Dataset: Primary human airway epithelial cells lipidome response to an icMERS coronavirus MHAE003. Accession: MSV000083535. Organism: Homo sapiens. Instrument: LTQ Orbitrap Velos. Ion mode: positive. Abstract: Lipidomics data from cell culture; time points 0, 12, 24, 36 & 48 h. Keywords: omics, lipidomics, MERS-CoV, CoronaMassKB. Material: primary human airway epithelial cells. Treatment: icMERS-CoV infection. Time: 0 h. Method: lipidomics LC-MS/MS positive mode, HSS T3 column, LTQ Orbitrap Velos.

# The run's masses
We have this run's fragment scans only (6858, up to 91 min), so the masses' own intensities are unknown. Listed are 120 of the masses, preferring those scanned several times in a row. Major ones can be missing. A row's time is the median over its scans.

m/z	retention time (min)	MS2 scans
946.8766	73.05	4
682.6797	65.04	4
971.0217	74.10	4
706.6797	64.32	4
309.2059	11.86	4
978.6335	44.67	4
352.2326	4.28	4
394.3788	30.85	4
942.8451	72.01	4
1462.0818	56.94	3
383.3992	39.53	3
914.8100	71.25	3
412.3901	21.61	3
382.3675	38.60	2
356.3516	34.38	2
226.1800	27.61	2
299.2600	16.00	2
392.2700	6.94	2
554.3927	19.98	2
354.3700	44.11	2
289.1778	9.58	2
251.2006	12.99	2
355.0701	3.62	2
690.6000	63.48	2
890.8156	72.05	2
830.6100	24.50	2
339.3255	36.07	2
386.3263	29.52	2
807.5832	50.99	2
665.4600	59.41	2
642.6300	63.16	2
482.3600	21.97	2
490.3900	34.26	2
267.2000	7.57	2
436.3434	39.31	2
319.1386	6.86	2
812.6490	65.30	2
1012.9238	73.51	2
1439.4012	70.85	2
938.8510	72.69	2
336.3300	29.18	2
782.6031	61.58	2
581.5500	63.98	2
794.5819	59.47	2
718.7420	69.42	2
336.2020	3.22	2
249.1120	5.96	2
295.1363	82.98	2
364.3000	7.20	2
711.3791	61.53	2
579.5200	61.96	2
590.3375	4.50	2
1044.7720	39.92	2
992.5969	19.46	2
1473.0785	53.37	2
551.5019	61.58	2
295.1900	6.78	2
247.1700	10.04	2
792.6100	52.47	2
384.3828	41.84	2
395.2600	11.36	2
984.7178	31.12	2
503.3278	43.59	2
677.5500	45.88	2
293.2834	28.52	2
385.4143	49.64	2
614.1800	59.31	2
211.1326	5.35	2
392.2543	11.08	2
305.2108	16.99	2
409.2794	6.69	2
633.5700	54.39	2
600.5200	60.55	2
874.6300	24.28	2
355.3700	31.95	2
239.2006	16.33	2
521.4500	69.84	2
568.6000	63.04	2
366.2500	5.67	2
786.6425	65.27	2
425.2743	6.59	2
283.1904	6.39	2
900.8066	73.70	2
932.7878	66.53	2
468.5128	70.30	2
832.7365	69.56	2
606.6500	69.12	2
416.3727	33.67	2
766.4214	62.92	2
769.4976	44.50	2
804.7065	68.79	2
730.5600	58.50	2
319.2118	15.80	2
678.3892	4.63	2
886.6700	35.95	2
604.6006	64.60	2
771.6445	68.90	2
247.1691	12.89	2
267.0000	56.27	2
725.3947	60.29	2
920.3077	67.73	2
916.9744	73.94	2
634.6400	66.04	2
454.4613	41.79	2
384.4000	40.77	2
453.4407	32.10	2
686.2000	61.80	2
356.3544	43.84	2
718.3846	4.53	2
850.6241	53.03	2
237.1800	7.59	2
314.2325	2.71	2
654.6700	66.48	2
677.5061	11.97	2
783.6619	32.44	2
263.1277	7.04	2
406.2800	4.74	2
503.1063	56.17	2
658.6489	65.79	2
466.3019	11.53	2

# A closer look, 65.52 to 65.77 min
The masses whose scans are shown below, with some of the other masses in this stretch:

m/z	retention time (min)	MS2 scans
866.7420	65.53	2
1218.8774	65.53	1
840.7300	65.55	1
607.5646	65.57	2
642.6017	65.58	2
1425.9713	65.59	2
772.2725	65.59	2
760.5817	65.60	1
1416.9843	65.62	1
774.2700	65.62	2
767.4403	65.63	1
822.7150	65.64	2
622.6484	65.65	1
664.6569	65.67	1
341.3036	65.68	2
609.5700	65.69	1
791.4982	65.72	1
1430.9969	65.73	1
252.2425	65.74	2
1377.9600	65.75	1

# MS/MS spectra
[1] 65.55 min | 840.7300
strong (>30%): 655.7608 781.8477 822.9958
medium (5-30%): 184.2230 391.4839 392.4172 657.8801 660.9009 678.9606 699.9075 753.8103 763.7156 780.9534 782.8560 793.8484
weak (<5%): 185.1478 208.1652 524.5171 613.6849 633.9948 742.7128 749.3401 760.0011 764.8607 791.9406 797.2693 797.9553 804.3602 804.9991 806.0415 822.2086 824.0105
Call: Tentative composition C50H98NO8+. This scan alone may not settle the call. Much of the strong signal is not assigned to this ion.

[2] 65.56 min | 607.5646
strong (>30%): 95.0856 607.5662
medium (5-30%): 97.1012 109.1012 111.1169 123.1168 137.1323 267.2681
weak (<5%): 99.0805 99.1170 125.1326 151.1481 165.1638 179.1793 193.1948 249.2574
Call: The ion is C39H75O4+. Confidence 1.00.
Peaks: m/z 95.0856 C7H11+ | m/z 97.1012 C7H13+ | m/z 109.1012 C8H13+ | m/z 111.1169 C8H15+ | m/z 123.1168 C9H15+ | m/z 125.1326 C9H17+ | m/z 137.1323 C10H17+ | m/z 151.1481 C11H19+ | m/z 165.1638 C12H21+ | m/z 249.2574 C18H33+ | m/z 267.2681 C18H35O+ | m/z 607.5662 C39H75O4+ precursor

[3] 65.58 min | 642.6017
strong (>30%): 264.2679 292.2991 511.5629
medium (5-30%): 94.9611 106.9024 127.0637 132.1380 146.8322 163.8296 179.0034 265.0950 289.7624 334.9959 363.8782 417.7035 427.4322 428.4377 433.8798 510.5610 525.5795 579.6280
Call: Tentative composition C39H80NO5+. Confidence 0.73.
Peaks: m/z 132.1380 C7H18NO+ | m/z 264.2679 C18H34N+ | m/z 292.2991 C20H38N+ | m/z 510.5610 C34H72NO+

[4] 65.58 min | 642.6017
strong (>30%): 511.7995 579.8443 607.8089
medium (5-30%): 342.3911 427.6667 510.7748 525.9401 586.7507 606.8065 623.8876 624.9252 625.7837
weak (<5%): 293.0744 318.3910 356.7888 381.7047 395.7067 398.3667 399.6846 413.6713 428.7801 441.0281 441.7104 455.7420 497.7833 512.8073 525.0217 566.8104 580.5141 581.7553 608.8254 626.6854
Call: Tentative composition C39H80NO5+. Much of the strong signal is not assigned to this ion.

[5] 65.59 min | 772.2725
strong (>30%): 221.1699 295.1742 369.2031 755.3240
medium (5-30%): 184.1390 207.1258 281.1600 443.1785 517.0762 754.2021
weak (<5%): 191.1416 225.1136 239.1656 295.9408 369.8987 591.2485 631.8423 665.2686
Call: Likely siloxane background ion. This scan alone may not settle the call. Confidence 0.93.

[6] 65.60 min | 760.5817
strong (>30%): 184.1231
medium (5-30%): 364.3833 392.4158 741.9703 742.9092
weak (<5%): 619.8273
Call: Tentative composition C42H83NO8P+. This scan alone may not settle the call.

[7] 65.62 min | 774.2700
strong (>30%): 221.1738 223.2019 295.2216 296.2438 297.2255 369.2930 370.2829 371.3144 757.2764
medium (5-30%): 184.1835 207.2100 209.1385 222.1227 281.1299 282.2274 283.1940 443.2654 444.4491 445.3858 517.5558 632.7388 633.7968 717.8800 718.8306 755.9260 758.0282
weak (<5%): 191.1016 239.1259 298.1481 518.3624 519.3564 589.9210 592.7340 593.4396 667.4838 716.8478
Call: Likely siloxane background ion. This scan alone may not settle the call. Confidence 0.93.

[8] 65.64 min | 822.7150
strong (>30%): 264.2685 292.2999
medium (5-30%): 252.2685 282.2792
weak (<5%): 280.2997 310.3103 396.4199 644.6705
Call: Tentatively the lipid HexCer 44:1;O2 (C50H97NO8, [M+H-H2O]+). Confidence 0.51.
Peaks: m/z 252.2685 C17H34N+ | m/z 264.2685 C18H34N+ | m/z 280.2997 C19H38N+ | m/z 282.2792 C18H36NO+ | m/z 292.2999 C20H38N+

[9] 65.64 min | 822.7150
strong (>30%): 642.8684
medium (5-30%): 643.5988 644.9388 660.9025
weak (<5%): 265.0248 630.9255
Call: The ion is C50H96NO7+. This scan alone may not settle the call. Much of the strong signal is not assigned to this ion.

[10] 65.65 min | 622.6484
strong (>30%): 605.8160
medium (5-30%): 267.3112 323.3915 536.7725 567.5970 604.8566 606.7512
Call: Tentative composition C41H84NO2+. This scan alone may not settle the call.

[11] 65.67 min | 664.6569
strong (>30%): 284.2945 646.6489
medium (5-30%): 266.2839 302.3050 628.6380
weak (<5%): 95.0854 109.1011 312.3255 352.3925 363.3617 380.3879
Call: Tentatively the lipid Cer 43:1;O2 (C43H85NO3, [M+H]+). Confidence 0.60.
Peaks: m/z 266.2839 C18H36N+ | m/z 284.2945 C18H38NO+ | m/z 302.3050 C18H40NO2+ | m/z 628.6380 C43H82NO+ (loss of 2 H2O) | m/z 646.6489 C43H84NO2+ (loss of H2O)

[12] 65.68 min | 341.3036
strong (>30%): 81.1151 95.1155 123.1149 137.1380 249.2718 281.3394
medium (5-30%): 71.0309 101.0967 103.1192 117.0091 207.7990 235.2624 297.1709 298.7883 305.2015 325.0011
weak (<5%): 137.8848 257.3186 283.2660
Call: The ion is C21H41O3+. This scan alone may not settle the call. Much of the strong signal is not assigned to this ion.

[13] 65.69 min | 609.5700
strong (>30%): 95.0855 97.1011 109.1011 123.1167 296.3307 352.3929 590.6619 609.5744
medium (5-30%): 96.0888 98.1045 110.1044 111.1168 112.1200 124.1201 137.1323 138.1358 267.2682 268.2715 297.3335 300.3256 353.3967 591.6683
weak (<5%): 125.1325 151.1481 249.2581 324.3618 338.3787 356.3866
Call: Tentative composition C39H75O4+. The selected precursor is its M+2 isotope peak. Confidence 0.62.

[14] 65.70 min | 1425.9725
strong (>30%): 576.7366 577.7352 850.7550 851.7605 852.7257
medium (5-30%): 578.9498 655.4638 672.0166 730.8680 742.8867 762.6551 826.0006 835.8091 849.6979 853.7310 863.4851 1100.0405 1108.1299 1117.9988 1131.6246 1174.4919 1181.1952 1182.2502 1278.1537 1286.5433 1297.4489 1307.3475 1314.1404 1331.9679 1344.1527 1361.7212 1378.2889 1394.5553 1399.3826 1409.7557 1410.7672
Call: Tentative composition C77H144NaO17P2+. This scan alone may not settle the call. Much of the strong signal is not assigned to this ion.

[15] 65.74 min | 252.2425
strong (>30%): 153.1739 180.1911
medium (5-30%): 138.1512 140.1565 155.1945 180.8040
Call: The ion is C15H30N3+. This scan alone may not settle the call. Much of the strong signal is not assigned to this ion.

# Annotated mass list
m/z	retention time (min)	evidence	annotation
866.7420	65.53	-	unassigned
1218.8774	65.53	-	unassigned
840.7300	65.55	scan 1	tentatively C50H98NO8+ (the spectrum may be mixed)
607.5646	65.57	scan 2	C39H75O4+
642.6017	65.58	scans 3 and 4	tentatively C39H80NO5+
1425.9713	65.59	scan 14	tentatively C77H144NaO17P2+ (the spectrum may be mixed)
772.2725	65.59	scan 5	probably a siloxane background ion
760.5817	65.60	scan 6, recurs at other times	tentatively C42H83NO8P+ (perhaps background, or a peak's tail)
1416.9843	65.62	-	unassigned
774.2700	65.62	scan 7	probably a siloxane background ion
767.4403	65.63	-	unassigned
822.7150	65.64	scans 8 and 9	tentatively HexCer 44:1;O2, C50H97NO8 [M+H-H2O]+
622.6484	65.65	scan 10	tentatively C41H84NO2+
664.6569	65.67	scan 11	tentatively Cer 43:1;O2, C43H85NO3 [M+H]+
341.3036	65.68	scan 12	probably C21H41O3+ (the spectrum may be mixed)
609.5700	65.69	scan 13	perhaps an isotope peak of C39H75O4+
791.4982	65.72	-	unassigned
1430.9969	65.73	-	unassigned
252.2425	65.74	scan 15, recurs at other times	probably C15H30N3+ (the spectrum may be mixed) (perhaps background, or a peak's tail)
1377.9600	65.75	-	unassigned